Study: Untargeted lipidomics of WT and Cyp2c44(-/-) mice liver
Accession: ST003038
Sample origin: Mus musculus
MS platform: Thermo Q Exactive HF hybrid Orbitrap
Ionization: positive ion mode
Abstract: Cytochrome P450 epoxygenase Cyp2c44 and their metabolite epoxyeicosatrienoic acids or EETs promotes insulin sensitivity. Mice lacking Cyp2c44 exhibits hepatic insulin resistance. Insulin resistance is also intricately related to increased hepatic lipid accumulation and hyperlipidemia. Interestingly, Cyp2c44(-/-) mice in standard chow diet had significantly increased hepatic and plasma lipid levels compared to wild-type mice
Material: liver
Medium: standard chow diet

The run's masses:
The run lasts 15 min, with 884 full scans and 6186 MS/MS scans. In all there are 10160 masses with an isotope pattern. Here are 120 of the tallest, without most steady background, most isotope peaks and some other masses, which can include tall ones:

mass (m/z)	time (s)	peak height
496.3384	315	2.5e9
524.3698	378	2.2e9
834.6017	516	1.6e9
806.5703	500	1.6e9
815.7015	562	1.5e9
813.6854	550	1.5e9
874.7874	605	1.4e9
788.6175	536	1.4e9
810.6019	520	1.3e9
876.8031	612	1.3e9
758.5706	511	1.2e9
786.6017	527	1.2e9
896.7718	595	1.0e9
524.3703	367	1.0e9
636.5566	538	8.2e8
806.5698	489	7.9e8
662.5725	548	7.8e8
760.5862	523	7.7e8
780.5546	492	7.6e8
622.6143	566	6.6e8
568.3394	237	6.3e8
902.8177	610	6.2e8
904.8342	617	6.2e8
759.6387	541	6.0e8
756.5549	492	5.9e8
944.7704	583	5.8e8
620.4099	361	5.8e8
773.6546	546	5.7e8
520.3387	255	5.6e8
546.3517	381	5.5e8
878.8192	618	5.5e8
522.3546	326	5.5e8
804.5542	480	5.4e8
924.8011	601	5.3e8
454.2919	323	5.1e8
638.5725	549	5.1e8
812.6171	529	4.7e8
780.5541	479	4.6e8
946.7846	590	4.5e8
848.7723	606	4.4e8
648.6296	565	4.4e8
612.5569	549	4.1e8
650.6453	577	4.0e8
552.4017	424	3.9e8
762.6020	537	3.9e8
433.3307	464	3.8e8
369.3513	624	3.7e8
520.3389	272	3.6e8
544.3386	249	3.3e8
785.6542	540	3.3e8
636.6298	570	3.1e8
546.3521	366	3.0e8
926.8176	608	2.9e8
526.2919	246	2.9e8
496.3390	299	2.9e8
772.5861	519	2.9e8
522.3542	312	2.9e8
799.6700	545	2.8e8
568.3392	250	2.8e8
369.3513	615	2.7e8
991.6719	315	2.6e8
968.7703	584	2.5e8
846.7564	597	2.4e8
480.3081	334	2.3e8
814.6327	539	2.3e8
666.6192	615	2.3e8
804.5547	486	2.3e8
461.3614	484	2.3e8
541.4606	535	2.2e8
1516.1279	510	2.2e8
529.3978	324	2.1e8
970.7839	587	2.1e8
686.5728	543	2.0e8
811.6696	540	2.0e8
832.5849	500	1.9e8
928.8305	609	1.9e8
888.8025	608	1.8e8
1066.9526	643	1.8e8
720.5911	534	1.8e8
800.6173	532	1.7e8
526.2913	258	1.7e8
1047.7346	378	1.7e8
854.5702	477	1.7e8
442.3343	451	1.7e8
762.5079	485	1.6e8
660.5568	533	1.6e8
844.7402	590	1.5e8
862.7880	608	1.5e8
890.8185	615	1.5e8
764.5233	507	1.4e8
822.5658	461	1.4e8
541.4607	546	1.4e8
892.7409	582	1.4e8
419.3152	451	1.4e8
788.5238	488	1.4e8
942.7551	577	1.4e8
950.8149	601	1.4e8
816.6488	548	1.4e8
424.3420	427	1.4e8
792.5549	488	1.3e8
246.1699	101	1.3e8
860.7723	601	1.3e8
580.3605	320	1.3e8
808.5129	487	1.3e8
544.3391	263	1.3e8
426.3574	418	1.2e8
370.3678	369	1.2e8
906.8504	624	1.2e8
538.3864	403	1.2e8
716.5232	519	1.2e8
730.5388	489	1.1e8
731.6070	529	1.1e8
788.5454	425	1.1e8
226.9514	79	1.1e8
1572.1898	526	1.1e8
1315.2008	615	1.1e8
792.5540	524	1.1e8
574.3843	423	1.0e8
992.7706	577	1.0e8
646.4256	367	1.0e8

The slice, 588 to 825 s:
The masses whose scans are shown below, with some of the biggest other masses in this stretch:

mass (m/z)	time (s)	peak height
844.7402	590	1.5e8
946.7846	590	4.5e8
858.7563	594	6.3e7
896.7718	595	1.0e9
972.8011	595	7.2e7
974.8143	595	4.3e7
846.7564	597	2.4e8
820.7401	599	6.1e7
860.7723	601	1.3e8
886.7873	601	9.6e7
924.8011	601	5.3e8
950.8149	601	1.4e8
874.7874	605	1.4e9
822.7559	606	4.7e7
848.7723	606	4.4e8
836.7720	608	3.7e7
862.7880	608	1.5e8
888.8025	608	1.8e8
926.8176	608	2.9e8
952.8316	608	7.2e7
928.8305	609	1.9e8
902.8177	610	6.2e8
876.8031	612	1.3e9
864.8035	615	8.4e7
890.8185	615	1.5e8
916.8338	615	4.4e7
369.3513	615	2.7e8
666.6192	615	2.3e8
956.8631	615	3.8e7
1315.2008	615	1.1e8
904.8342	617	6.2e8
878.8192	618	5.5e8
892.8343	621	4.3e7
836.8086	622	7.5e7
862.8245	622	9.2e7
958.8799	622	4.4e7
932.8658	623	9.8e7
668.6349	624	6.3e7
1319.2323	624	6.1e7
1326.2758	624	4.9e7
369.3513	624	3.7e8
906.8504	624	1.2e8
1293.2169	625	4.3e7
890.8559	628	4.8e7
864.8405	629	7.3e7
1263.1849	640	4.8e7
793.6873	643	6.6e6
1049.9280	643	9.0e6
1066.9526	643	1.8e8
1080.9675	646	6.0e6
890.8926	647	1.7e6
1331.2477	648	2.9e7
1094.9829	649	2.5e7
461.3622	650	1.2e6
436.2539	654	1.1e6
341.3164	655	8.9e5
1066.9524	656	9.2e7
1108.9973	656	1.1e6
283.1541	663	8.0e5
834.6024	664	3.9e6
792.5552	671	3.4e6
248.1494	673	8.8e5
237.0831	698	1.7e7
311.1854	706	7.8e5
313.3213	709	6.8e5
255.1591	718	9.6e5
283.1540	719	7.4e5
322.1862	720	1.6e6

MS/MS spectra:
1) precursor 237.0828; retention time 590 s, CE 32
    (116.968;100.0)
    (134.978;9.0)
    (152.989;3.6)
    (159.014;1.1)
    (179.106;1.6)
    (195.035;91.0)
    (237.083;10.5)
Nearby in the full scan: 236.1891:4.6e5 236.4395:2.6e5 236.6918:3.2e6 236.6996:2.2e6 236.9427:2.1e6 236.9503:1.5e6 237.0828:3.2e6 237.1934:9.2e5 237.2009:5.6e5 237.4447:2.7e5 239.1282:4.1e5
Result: Reads as inorganic or metal-containing ion. The spectrum may be mixed.

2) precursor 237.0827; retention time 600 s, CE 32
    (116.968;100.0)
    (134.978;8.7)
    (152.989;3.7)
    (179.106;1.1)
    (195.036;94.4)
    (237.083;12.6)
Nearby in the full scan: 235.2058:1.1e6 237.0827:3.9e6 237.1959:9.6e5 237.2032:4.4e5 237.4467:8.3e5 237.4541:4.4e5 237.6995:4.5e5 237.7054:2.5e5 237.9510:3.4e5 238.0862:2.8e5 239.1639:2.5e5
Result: Reads as inorganic or metal-containing ion.

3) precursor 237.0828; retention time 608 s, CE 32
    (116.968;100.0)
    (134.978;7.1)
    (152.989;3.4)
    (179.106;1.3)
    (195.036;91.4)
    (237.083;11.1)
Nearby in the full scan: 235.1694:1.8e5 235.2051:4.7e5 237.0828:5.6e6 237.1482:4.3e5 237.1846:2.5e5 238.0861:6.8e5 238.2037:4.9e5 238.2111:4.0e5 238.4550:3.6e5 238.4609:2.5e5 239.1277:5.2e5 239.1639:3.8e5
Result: Reads as inorganic or metal-containing ion.

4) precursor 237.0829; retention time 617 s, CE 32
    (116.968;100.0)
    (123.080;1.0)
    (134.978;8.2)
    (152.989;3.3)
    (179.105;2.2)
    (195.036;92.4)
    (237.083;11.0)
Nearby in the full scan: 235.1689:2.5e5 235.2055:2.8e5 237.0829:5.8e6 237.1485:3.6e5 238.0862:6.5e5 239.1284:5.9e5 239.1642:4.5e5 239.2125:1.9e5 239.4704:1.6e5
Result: Reads as inorganic or metal-containing ion.

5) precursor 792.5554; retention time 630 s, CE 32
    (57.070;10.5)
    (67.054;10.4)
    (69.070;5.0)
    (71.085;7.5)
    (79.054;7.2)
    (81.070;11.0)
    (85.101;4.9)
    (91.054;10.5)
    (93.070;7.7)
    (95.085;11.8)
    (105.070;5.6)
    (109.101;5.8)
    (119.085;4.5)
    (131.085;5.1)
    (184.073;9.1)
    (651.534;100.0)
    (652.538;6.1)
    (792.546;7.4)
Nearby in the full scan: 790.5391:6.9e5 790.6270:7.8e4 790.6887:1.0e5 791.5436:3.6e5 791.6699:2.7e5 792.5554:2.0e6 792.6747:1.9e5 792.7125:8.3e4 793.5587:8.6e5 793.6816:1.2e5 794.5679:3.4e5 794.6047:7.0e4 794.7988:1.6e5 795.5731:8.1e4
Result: Composition C45H79NO8P+; not identified further. Likely class: Glycerophospholipids.

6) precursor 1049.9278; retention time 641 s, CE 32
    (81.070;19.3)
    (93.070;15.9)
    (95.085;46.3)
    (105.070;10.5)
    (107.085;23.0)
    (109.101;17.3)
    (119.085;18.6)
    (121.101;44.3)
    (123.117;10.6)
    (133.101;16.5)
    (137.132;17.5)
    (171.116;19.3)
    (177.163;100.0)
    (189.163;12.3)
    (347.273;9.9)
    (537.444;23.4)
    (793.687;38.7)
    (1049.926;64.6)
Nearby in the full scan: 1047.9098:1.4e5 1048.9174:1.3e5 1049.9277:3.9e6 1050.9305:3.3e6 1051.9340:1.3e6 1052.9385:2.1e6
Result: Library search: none. No confident formula. By mass alone: 171.116 C13H15+, 119.085 C9H11+, 107.085 C8H11+, 95.085 C7H11+, 81.070 C6H9+.

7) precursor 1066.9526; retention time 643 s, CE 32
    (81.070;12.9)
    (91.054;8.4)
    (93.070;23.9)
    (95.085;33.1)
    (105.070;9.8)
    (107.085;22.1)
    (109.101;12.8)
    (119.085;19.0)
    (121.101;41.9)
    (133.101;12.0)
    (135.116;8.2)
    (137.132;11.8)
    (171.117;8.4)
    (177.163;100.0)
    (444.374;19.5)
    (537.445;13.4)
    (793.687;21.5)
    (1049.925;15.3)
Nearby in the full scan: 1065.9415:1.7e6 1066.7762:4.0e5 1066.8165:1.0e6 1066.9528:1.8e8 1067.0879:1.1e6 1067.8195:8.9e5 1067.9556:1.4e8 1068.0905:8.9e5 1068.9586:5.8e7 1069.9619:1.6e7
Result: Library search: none. No confident formula. Mass differences fit NH3 to 1049.925. By mass alone: 119.085 C9H11+, 107.085 C8H11+, 95.085 C7H11+, 93.070 C7H9+, 81.070 C6H9+.

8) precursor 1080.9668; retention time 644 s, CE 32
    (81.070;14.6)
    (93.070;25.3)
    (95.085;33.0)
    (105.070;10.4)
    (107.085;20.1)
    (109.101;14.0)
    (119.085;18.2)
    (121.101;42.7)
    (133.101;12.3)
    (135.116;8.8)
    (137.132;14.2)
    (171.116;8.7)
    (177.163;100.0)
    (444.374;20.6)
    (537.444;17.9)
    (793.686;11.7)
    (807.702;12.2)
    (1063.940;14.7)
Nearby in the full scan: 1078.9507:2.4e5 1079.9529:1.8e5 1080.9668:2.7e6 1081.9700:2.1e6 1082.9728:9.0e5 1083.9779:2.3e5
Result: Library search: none. No confident formula. Mass differences fit NH3 to 1063.940. By mass alone: 119.085 C9H11+, 107.085 C8H11+, 95.085 C7H11+, 93.070 C7H9+, 81.070 C6H9+.

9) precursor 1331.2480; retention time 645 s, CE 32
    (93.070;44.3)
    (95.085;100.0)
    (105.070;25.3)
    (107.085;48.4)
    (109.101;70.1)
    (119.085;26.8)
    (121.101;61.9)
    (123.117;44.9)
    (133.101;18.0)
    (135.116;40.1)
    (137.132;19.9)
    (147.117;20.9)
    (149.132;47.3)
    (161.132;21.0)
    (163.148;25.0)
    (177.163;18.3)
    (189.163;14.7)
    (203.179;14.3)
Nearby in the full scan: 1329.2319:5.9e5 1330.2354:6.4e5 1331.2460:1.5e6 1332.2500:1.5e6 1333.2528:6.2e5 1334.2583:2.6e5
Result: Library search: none. No confident formula. By mass alone: 149.132 C11H17+, 109.101 C8H13+, 107.085 C8H11+, 95.085 C7H11+, 93.070 C7H9+.

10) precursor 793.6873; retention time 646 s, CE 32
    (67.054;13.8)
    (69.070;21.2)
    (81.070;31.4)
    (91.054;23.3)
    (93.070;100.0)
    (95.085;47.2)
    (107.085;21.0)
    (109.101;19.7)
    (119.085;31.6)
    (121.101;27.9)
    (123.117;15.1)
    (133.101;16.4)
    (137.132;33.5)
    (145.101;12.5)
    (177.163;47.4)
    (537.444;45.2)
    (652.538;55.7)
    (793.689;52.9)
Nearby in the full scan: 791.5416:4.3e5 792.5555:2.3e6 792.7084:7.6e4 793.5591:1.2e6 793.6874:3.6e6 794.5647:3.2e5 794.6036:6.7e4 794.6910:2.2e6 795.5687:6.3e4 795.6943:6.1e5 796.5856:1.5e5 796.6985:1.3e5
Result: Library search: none. No confident formula. By mass alone: 137.132 C10H17+, 119.085 C9H11+, 95.085 C7H11+, 93.070 C7H9+, 81.070 C6H9+.

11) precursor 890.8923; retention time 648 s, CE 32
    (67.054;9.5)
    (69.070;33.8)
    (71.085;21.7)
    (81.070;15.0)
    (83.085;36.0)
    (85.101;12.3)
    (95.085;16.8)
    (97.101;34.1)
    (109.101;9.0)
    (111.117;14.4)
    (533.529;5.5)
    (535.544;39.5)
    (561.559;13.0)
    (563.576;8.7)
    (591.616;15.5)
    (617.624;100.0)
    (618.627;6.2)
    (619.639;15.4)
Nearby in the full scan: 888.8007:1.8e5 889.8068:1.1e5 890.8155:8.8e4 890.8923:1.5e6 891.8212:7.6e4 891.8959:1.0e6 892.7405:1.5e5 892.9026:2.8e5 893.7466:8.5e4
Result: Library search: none. No confident formula. By mass alone: 97.101 C7H13+, 95.085 C7H11+, 83.085 C6H11+, 71.085 C5H11+, 69.070 C5H9+.

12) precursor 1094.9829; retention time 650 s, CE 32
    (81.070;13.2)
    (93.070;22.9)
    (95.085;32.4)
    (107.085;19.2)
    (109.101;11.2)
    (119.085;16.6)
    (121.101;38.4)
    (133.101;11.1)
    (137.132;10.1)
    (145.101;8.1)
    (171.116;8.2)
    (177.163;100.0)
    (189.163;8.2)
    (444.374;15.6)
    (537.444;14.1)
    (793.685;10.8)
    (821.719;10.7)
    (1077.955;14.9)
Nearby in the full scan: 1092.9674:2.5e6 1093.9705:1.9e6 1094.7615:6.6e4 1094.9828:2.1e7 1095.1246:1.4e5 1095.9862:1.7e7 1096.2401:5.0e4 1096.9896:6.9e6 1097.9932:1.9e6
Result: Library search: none. No confident formula. Mass differences fit NH3 to 1077.955. By mass alone: 119.085 C9H11+, 107.085 C8H11+, 95.085 C7H11+, 93.070 C7H9+, 81.070 C6H9+.

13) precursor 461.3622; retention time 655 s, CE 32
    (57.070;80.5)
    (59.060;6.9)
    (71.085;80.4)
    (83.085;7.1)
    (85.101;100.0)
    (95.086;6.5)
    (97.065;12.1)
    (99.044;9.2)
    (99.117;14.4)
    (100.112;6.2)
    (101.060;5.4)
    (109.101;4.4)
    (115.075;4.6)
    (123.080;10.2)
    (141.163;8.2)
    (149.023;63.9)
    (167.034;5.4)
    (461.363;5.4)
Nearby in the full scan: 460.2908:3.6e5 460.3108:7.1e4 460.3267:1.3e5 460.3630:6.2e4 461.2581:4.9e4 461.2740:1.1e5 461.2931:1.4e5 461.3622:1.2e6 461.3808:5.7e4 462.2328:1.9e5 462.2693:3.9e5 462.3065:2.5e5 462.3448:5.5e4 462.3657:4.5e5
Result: Tentatively CC(C)CCCCCCCCOC(=O)c1ccccc1C(=O)OCCCCCCCC(C)C or a related isomer (C29H48O4, [M+H]+). Likely class: Benzene and substituted derivatives.
Candidates for C29H48O4 [M+H]+, with the chance of each: 9% CC(C)CCCCCCCCOC(=O)c1ccccc1C(=O)OCCCCCCCC(C)C | 8% 1-O-decyl 2-O-undecyl benzene-1,2-dicarboxylate, CCCCCCCCCCCOC(=O)c1ccccc1C(=O)OCCCCCCCCCC | 5% CC(C)CCCCCCCCCCOC(=O)c1ccccc1C(=O)OCCCCCC(C)C | 4% 1-O-decyl 2-O-(9-methyldecyl) benzene-1,2-dicarboxylate, CCCCCCCCCCOC(=O)c1ccccc1C(=O)OCCCCCCCCC(C)C | 3% 2-O-(8-methylnonyl) 1-O-undecyl benzene-1,2-dicarboxylate, CCCCCCCCCCCOC(=O)c1ccccc1C(=O)OCCCCCCCC(C)C | 71% other

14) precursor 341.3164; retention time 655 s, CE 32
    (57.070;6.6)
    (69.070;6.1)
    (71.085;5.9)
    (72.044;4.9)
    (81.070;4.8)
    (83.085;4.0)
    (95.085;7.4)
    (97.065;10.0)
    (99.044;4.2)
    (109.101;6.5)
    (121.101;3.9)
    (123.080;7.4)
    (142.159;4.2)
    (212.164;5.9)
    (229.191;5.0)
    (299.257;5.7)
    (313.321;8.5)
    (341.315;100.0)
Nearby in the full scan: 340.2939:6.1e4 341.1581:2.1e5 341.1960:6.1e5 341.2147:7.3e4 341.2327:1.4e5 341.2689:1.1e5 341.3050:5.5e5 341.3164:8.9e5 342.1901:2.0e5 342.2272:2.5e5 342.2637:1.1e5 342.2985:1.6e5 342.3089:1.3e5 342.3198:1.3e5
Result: Ion formula probably C20H41N2O2+. This spectrum alone may not be enough to confirm it. The spectrum may be mixed.
Candidates for C20H40N2O2 [M+H]+, with the chance of each: 10% CCCCCCCCCCCCCCCC(=O)NCCCC(N)=O (in silico) | 90% other

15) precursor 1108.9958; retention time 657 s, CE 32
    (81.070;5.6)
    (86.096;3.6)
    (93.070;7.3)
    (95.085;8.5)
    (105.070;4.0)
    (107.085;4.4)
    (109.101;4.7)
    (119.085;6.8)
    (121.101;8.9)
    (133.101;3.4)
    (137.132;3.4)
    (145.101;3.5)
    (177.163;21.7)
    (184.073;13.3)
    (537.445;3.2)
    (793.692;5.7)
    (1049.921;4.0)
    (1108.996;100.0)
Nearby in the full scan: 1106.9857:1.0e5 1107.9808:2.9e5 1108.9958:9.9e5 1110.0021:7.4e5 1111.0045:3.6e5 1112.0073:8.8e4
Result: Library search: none. No confident formula. Mass differences fit C3H9N to 1049.921. By mass alone: 119.085 C9H11+, 109.101 C8H13+, 95.085 C7H11+, 93.070 C7H9+, 81.070 C6H9+.

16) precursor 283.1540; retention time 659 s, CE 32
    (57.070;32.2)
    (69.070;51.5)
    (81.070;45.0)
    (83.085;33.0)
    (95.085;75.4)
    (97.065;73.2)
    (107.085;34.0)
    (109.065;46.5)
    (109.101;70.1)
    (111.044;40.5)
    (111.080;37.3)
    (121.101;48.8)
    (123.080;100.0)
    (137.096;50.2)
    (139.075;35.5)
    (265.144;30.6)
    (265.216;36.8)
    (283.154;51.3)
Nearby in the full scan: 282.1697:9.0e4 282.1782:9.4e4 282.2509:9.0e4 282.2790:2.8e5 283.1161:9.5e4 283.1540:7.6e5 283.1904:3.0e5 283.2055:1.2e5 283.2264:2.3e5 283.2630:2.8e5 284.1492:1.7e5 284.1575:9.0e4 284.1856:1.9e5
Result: Ion C15H23O5+, likely [M+H]+ of C15H22O5; structure open. The spectrum may be mixed.

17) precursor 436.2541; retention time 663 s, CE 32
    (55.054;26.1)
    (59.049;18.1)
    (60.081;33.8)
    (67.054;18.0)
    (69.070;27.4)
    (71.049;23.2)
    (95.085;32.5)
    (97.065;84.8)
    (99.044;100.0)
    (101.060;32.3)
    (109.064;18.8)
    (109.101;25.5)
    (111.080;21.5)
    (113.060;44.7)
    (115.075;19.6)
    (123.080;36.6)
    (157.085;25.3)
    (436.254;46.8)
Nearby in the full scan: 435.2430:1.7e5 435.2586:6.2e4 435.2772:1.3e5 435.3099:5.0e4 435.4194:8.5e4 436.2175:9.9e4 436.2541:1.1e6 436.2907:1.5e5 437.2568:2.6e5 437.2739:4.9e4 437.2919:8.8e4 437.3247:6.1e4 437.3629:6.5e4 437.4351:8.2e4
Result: Ion formula probably C20H38NO9+.

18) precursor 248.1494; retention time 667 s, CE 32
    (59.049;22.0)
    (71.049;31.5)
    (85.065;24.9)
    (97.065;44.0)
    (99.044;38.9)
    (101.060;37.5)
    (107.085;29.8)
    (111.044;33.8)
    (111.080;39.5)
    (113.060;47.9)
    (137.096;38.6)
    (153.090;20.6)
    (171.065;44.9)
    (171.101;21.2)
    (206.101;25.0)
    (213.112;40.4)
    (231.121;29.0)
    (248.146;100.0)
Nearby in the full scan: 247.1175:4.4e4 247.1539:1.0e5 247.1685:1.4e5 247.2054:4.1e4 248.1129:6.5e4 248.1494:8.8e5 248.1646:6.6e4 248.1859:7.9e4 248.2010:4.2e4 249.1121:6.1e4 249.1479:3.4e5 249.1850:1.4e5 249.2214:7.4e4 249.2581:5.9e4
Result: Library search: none. No confident formula. Mass differences fit H2O + NH3 to 213.112, C3H6 to 206.101. By mass alone: 113.060 C6H9O2+, 59.049 C3H7O+.

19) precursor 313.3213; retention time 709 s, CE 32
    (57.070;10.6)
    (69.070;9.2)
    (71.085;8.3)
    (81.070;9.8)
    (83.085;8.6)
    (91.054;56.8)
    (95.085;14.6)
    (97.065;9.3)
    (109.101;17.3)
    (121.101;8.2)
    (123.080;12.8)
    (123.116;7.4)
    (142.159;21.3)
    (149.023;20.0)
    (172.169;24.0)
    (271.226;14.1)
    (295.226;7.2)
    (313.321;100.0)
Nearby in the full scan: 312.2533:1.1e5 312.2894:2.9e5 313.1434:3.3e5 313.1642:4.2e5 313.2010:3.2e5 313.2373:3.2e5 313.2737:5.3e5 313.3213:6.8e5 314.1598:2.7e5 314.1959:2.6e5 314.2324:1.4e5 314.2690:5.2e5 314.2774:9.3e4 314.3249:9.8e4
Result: Ion formula probably C19H41N2O+. This spectrum alone may not be enough to confirm it. The spectrum may be mixed.
Candidates for C19H40N2O [M+H]+, with the chance of each: 39% N-[3-(dimethylamino)propyl]tetradecanamide, CCCCCCCCCCCCCC(=O)NCCCN(C)C | 61% other

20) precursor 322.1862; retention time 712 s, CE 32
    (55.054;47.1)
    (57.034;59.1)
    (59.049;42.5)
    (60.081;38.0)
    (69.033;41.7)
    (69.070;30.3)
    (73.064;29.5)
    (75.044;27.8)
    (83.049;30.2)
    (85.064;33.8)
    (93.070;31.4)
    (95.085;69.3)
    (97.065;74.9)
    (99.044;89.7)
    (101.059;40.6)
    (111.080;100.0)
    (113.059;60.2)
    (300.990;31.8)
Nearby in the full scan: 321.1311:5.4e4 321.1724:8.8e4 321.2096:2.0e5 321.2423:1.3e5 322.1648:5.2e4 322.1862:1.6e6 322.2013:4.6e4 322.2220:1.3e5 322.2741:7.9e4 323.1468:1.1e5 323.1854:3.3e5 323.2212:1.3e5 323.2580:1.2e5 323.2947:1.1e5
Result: Ion formula probably C14H28NO7+.

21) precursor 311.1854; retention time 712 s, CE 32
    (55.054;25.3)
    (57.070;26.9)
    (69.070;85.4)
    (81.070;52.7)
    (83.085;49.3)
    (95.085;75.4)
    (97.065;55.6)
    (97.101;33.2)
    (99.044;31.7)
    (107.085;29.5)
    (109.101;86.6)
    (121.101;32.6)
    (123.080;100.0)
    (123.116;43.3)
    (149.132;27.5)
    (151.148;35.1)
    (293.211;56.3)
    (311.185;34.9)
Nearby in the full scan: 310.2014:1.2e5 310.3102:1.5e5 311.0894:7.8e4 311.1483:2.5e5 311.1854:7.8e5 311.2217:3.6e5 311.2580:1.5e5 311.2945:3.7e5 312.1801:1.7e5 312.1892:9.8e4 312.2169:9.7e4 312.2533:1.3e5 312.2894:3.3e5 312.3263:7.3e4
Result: Ion formula probably C17H27O5+. This spectrum alone may not be enough to confirm it. The spectrum may be mixed.

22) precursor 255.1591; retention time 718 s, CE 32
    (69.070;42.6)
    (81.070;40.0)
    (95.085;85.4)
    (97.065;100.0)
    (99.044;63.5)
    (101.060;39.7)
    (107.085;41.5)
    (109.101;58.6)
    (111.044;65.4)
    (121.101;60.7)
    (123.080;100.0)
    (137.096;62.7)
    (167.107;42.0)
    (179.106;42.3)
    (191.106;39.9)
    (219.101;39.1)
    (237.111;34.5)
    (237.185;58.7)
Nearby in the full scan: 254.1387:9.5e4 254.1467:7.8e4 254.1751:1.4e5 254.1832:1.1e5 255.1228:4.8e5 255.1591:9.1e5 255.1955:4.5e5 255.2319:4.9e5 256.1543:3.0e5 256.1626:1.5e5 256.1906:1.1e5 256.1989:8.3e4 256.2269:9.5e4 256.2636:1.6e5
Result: Ion C14H23O4+, likely [M+H]+ of C14H22O4; structure open. The spectrum may be mixed.

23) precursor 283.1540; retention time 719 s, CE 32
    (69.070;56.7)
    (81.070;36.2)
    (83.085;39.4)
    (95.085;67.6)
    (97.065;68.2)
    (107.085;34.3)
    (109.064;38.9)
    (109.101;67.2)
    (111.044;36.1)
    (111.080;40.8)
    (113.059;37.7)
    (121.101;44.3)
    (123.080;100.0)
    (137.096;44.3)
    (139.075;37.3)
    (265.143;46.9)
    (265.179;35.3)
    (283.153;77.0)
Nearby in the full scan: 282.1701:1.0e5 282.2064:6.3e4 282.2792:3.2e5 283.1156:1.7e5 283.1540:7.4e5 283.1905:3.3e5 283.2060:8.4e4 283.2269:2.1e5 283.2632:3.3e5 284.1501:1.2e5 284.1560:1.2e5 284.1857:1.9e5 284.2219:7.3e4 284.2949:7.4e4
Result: Ion C15H23O5+, likely [M+H]+ of C15H22O5; structure open. The spectrum may be mixed.

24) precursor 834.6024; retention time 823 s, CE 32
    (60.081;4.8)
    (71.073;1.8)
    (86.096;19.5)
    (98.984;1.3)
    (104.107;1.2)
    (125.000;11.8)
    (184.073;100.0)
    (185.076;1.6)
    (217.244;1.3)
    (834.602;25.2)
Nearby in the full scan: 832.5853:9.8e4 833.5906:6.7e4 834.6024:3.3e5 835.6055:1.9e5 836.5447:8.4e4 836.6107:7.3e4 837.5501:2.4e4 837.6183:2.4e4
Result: Lipid: PC 40:6 (C48H84NO8P, [M+H]+). Only the total of carbons and double bonds is known.

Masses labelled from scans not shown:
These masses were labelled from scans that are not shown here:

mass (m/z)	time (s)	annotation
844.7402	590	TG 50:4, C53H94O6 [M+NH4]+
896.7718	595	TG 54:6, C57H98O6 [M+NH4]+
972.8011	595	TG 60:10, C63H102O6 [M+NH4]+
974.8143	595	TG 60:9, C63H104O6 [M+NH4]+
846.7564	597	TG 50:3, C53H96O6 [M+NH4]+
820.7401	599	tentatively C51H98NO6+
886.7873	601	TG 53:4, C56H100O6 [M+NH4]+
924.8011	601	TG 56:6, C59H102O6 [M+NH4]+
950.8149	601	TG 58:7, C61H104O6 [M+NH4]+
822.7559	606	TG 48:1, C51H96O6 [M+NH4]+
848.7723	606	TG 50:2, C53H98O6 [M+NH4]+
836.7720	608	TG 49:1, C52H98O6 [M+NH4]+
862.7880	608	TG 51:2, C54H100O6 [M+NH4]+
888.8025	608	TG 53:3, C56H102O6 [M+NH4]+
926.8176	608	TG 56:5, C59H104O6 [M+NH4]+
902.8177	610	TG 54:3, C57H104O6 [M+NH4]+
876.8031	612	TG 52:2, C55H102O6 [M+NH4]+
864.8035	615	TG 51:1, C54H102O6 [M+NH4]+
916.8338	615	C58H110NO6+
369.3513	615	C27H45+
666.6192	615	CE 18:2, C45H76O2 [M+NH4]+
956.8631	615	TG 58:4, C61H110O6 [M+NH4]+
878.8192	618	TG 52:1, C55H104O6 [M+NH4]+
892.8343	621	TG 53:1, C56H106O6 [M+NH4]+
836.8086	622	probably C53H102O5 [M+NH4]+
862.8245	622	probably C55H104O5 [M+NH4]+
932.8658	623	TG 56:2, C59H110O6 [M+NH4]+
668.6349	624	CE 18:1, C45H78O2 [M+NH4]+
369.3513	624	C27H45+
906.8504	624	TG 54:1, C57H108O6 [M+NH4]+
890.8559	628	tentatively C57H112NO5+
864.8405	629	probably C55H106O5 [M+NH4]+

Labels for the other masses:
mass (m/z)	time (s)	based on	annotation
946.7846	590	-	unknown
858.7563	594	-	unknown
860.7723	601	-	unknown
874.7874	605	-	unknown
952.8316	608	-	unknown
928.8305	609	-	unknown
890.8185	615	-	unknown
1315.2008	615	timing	probably [2M+NH4]+ of the molecule that gives 666.6192 (CE 18:2)
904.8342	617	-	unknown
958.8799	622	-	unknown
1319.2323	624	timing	probably [2M+NH4]+ of the molecule that gives 668.6349 (CE 18:1)
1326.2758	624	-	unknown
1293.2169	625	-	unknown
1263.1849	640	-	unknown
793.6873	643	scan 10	unknown
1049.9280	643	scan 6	unknown
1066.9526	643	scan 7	unknown
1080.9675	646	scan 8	unknown
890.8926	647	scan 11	unknown
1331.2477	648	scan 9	unknown
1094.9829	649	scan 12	unknown
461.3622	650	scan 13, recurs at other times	tentatively CC(C)CCCCCCCCOC(=O)c1ccccc1C(=O)OCCCCCCCC(C)C or an isomer, C29H48O4 [M+H]+, usually a lab contaminant (perhaps background, or a peak's tail)
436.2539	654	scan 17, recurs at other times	tentatively C20H38NO9+ (perhaps background, or a peak's tail)
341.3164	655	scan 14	tentatively C20H41N2O2+ (the spectrum may be mixed)
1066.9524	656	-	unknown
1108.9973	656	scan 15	unknown
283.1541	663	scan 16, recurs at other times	probably C15H22O5 [M+H]+ (the spectrum may be mixed) (perhaps background, or a peak's tail)
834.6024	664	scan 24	PC 40:6, C48H84NO8P [M+H]+
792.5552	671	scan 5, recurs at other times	C45H79NO8P+ (perhaps background, or a peak's tail)
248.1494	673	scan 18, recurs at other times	unknown (perhaps background, or a peak's tail)
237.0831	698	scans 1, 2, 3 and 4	probably an inorganic or metal-containing ion
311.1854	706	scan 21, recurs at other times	tentatively C17H27O5+ (the spectrum may be mixed) (perhaps background, or a peak's tail)
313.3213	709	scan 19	tentatively C19H41N2O+ (the spectrum may be mixed)
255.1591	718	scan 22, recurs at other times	probably C14H22O4 [M+H]+ (the spectrum may be mixed) (perhaps background, or a peak's tail)
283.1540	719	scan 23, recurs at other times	probably C15H22O5 [M+H]+ (the spectrum may be mixed) (perhaps background, or a peak's tail)
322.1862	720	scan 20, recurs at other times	tentatively C14H28NO7+ (perhaps background, or a peak's tail)

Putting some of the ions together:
- At 615 s, 2 masses probably come from one molecule, CE 18:2 (C45H76O2): 666.6192 [M+NH4]+ and 1315.2008 [2M+NH4]+.
- At 624 s, 2 masses probably come from one molecule, CE 18:1 (C45H78O2): 668.6349 [M+NH4]+ and 1319.2323 [2M+NH4]+.